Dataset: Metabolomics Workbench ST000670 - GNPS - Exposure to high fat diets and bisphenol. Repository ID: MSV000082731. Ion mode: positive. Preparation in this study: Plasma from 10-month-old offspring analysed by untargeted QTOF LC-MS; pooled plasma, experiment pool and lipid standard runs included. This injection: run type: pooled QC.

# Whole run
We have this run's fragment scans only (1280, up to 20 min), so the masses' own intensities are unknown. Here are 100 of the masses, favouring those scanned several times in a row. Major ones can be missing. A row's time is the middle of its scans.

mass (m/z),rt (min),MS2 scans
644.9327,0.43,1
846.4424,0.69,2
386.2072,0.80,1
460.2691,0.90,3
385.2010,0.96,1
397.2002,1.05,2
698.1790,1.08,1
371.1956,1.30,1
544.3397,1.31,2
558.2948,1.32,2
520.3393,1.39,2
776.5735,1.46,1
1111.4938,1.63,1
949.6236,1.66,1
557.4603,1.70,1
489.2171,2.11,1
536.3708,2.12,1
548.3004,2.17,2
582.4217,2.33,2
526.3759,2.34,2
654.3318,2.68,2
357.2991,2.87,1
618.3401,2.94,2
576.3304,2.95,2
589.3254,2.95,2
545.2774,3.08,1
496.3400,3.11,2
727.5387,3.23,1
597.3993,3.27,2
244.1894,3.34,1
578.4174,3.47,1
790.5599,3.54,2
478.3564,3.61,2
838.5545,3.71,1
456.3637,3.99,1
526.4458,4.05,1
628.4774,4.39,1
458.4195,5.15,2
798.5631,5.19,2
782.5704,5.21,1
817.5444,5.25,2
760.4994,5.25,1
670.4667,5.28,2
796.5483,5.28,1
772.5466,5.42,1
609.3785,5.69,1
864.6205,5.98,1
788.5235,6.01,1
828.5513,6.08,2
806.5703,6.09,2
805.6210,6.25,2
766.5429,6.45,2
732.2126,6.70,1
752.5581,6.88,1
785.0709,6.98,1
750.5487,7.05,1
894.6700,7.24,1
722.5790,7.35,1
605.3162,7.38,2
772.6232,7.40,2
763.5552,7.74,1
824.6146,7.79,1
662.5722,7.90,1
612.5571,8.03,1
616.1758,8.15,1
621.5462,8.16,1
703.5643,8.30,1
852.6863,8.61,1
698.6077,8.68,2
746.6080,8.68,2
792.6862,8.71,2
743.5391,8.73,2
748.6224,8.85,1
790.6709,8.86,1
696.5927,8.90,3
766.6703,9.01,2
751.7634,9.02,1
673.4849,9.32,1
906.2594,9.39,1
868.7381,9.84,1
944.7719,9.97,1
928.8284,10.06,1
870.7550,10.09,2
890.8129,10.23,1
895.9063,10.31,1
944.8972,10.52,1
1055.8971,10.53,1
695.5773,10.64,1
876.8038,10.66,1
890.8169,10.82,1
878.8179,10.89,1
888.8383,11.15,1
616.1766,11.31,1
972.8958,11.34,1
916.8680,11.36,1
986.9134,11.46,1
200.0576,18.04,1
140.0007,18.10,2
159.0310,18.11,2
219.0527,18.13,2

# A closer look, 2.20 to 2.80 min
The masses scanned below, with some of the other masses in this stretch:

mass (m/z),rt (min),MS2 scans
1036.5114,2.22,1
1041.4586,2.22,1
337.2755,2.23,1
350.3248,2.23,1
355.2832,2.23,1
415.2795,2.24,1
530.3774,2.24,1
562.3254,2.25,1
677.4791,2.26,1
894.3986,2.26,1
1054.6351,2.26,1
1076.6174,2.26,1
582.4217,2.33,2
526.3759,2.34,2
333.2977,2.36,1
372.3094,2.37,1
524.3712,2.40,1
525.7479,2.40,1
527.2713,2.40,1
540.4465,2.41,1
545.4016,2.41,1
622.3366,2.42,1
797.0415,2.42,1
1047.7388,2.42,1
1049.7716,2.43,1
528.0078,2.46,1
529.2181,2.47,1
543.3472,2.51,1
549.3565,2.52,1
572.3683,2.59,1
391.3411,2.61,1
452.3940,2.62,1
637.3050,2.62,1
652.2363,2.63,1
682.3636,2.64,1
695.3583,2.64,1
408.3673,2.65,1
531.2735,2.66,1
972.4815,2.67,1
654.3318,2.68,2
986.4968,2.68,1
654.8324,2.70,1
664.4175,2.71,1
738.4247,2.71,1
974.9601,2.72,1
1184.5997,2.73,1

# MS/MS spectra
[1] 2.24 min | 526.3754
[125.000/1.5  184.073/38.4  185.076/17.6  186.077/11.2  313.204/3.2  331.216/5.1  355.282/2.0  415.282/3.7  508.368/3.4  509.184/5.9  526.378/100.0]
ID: Ion formula probably C26H55NO7P+. The selected precursor is its M+2 isotope peak.

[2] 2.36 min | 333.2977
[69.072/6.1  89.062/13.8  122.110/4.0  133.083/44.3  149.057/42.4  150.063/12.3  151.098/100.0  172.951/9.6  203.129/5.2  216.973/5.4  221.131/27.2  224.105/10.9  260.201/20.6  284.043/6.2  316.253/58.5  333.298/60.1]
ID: Ion formula probably C19H41O4+. This scan alone may not settle the call.

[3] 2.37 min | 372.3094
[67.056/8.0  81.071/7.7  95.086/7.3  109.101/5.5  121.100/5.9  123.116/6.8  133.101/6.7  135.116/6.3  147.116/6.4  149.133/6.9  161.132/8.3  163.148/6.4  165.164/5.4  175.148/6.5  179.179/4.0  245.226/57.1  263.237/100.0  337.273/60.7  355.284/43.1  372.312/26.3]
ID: [M+NH4]+ of MG 18:2, C21H38O4. (p = 0.96).
Assigned peaks:
81.071 C6H9+
95.086 C7H11+
109.101 C8H13+
121.100 C9H13+
123.116 C9H15+
133.101 C10H13+
135.116 C10H15+
147.116 C11H15+
149.133 C11H17+
161.132 C12H17+
163.148 C12H19+
165.164 C12H21+
175.148 C13H19+
179.179 C13H23+ (loss of C8H19NO4)
245.226 C18H29+
263.237 C18H31O+
337.273 C21H37O3+ (loss of H2O + NH3)
355.284 C21H39O4+ (loss of NH3)
372.312 C21H42NO4+ precursor

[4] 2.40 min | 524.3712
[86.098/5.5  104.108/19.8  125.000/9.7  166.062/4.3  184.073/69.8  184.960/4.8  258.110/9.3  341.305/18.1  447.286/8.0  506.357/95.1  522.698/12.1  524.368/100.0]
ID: [M+H]+ of LPC 18:0, C26H54NO7P (rule-based lipid annotation).
Assigned peaks:
86.098 C5H12N+
104.108 C5H14NO+
125.000 C2H6O4P+
166.062 C5H13NO3P+
184.073 C5H15NO4P+
258.110 C8H21NO6P+
341.305 C21H41O3+ (loss of C5H14NO4P)
447.286 C23H44O6P+
524.368 C26H55NO7P+ precursor

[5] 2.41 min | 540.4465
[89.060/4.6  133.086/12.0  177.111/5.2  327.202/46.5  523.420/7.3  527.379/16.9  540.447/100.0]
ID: Ion C28H62NO8+, likely [M+NH4]+ of C28H58O8; structure open. (p = 0.85).
Chance of each structure for C28H58O8 [M+NH4]+:
0.26 CCCCCCCCCCCCCCOCCOCCOCCOCCOCCOCCOCCO
0.06 CCCCCCCCCCCCC(C)OCCOCCOCCOCCOCCOCCOCCO (in silico)
0.68 none of these
Assigned peaks:
327.202 C14H31O8+
523.420 C28H59O8+ (loss of NH3)
540.447 C28H62NO8+ precursor

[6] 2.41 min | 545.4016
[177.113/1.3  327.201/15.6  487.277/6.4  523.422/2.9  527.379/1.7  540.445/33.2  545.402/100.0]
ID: Elutes with scan 5, and together they fit one molecule, C28H58O8, as [M+NH4]+ there and [M+Na]+ here. That would make the ion C28H58NaO8+.

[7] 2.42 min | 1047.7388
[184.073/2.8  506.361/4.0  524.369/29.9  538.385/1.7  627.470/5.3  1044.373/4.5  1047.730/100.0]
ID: Comes out with scan 4, and the two masses fit one molecule, C26H54NO7P, as [M+H]+ there and [2M+H]+ here. The ion is then C52H109N2O14P2+.

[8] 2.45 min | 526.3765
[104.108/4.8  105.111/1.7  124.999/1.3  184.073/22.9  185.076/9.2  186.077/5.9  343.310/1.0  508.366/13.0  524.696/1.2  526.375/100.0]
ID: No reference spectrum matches. Formula: undetermined. Losses from the precursor: H2O to 508.366. Low-mass fragments fit 104.108 C5H14NO+. Often a marker: 104.108 (choline); isomers are possible.

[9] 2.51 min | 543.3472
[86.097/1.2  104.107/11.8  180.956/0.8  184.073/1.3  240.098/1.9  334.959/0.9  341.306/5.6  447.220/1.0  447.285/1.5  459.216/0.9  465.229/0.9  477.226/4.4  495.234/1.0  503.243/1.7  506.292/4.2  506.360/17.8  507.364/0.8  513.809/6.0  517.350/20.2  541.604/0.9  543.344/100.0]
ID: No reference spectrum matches. Formula: undetermined. Low-mass fragments fit 104.107 C5H14NO+, 86.097 C5H12N+. Often a marker: 104.107 (choline); isomers are possible.

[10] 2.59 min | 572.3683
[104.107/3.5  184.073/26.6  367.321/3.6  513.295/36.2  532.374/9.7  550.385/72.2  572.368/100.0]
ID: The ion is C28H56NNaO7P+. (p = 0.97).
Assigned peaks:
104.107 C5H14NO+
513.295 C25H47NaO7P+ (loss of C3H9N)
572.368 C28H56NNaO7P+ precursor

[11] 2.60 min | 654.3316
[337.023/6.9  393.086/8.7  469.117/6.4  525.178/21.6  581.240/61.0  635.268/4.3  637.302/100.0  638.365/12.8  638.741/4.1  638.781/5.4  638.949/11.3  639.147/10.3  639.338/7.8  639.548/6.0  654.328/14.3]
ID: [M+NH4]+ of C33H50O8P2; best candidate, uncertain: CC(C)(C)c1ccc(OP2(=O)OCC3(CO2)COP(=O)(Oc2ccc(C(C)(C)C)cc2C(C)(C)C)OC3)c(C(C)(C)C)c1. (p = 0.61).
Chance of each structure for C33H50O8P2 [M+NH4]+:
0.61 CC(C)(C)c1ccc(OP2(=O)OCC3(CO2)COP(=O)(Oc2ccc(C(C)(C)C)cc2C(C)(C)C)OC3)c(C(C)(C)C)c1
0.39 none of these
Assigned peaks:
337.023 C11H15O8P2+
393.086 C15H23O8P2+
469.117 C21H27O8P2+ (loss of C12H27N)
525.178 C25H35O8P2+ (loss of C8H19N)
581.240 C29H43O8P2+ (loss of C4H11N)
637.302 C33H51O8P2+ (loss of NH3)
654.328 C33H54NO8P2+ precursor

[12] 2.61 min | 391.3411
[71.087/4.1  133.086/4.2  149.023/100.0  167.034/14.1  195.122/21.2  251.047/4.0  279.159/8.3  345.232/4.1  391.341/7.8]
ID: Ion formula probably C22H47O5+. This scan alone may not settle the call.

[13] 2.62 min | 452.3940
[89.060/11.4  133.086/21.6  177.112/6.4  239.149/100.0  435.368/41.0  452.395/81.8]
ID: Ion C24H54NO6+, likely [M+NH4]+ of C24H50O6; structure open. (p = 0.98).
Chance of each structure for C24H50O6 [M+NH4]+:
0.43 CCCCCCCCCCCCCCOCCOCCOCCOCCOCCO
0.05 CCCCCCCCCCCCC(C)OCCOCCOCCOCCOCCO (in silico)
0.52 none of these
Assigned peaks:
239.149 C10H23O6+
435.368 C24H51O6+ (loss of NH3)
452.395 C24H54NO6+ precursor

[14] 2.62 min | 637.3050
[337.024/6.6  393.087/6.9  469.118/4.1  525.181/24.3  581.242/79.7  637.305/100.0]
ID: Appears at about the same time as scan 11, and the two masses fit one molecule, C33H50O8P2, as [M+NH4]+ there and [M+H]+ here. That would make the ion C33H51O8P2+.
Assigned peaks:
393.087 C15H23O8P2+
469.118 C21H27O8P2+ (loss of C12H24)
525.181 C25H35O8P2+ (loss of C8H16)
581.242 C29H43O8P2+ (loss of C4H8)
637.305 C33H51O8P2+ precursor

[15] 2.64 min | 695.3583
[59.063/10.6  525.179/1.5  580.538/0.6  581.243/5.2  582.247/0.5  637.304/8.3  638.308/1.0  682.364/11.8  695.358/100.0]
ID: Ion formula probably C35H57N2O8P2+. Another ion of the same compound would help confirm this.

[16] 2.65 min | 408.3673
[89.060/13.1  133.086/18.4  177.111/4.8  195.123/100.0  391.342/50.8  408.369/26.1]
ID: [M+NH4]+ of C22H46O5; a weak lead is 2-[2-[2-(2-tetradecoxyethoxy)ethoxy]ethoxy]ethanol, CCCCCCCCCCCCCCOCCOCCOCCOCCO or something close to it. (p = 0.51). Class: Organooxygen compounds.
Assigned peaks:
195.123 C8H19O5+
391.342 C22H47O5+ (loss of NH3)
408.369 C22H50NO5+ precursor

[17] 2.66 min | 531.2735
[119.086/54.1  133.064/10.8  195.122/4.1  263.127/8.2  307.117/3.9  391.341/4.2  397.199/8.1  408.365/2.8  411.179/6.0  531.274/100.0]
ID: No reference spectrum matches. Candidate ion formulas, none certain: C26H44O9P+ 0.48; C33H39O6+ 0.29; C25H43N2O8S+ 0.10. Low-mass fragments fit 119.086 C9H11+.

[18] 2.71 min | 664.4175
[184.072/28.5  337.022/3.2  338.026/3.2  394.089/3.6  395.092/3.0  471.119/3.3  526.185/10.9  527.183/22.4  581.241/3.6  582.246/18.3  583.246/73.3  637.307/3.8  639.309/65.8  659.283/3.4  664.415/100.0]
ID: Ion formula probably C33H63NO10P+. This scan alone may not settle the call. Some main peaks are unassigned, so the spectrum may be mixed.

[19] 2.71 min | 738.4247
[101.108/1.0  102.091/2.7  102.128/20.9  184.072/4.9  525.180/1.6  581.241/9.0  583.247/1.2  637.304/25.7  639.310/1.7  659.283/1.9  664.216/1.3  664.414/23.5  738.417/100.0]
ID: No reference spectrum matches. Candidate ion formulas, none certain: C35H64NO15+ 0.11. Low-mass fragments fit 102.128 C6H16N+.

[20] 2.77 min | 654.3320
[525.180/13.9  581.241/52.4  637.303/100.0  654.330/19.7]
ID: [M+NH4]+ of C33H50O8P2; best candidate, uncertain: CC(C)(C)c1ccc(OP2(=O)OCC3(CO2)COP(=O)(Oc2ccc(C(C)(C)C)cc2C(C)(C)C)OC3)c(C(C)(C)C)c1. (p = 0.63).
Chance of each structure for C33H50O8P2 [M+NH4]+:
0.63 CC(C)(C)c1ccc(OP2(=O)OCC3(CO2)COP(=O)(Oc2ccc(C(C)(C)C)cc2C(C)(C)C)OC3)c(C(C)(C)C)c1
0.37 none of these
Assigned peaks:
525.180 C25H35O8P2+ (loss of C8H19N)
581.241 C29H43O8P2+ (loss of C4H11N)
637.303 C33H51O8P2+ (loss of NH3)
654.330 C33H54NO8P2+ precursor

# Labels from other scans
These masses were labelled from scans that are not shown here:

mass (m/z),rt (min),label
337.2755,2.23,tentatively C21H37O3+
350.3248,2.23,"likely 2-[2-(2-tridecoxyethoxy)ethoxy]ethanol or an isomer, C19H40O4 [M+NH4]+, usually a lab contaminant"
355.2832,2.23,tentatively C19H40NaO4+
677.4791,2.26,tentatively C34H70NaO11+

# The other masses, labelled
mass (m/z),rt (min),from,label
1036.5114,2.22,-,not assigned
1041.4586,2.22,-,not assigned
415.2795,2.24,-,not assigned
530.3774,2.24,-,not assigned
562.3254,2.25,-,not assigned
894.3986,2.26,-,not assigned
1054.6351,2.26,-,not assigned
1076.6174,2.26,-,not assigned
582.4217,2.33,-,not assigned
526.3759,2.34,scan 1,perhaps an isotope peak of C26H55NO7P+
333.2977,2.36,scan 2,tentatively C19H41O4+
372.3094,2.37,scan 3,"MG 18:2, C21H38O4 [M+NH4]+"
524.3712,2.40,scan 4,"LPC 18:0, C26H54NO7P [M+H]+"
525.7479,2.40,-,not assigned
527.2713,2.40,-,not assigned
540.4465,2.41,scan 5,probably C28H58O8 [M+NH4]+
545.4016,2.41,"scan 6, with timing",probably [M+Na]+ of the molecule that gives 540.4465 (C28H58O8)
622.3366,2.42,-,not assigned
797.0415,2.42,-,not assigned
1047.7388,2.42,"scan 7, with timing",probably [2M+H]+ of the molecule that gives 524.3712 (LPC 18:0)
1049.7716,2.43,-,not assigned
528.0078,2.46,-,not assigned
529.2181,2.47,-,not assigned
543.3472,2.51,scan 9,not assigned
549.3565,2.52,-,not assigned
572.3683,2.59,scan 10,C28H56NNaO7P+
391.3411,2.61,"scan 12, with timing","probably [M+H]+ of the molecule that gives 408.3673 (C22H46O5), usually a lab contaminant"
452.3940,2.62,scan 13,probably C24H50O6 [M+NH4]+
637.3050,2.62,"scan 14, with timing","probably [M+H]+ of the molecule that gives 654.3318 (C33H50O8P2), usually a lab contaminant"
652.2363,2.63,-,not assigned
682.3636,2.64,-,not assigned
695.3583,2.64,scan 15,tentatively C35H57N2O8P2+
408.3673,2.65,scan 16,"tentatively 2-[2-[2-(2-tetradecoxyethoxy)ethoxy]ethoxy]ethanol or an isomer, C22H46O5 [M+NH4]+, usually a lab contaminant"
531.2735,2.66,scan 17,not assigned
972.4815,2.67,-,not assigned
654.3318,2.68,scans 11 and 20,"tentatively CC(C)(C)c1ccc(OP2(=O)OCC3(CO2)COP(=O)(Oc2ccc(C(C)(C)C)cc2C(C)(C)C)OC3)c(C(C)(C)C)c1, C33H50O8P2 [M+NH4]+, usually a lab contaminant"
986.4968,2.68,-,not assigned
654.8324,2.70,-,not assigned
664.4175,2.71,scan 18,tentatively C33H63NO10P+ (the spectrum may be mixed)
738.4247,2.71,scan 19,not assigned
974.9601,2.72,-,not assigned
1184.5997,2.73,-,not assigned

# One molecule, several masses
- At 2.40 min, 2 masses probably come from one molecule, LPC 18:0 (C26H54NO7P): 524.3712 [M+H]+ and 1047.7388 [2M+H]+.
- At 2.41 min, 2 masses probably come from one molecule, C28H58O8: 540.4465 [M+NH4]+ and 545.4016 [M+Na]+.
- At 2.65 min, 2 masses probably come from one molecule, tentatively 2-[2-[2-(2-tetradecoxyethoxy)ethoxy]ethoxy]ethanol or an isomer (C22H46O5), usually a lab contaminant: 408.3673 [M+NH4]+ and 391.3411 [M+H]+.
- At 2.68 min, 2 masses probably come from one molecule, tentatively CC(C)(C)c1ccc(OP2(=O)OCC3(CO2)COP(=O)(Oc2ccc(C(C)(C)C)cc2C(C)(C)C)OC3)c(C(C)(C)C)c1 (C33H50O8P2), usually a lab contaminant: 654.3318 [M+NH4]+ and 637.3050 [M+H]+.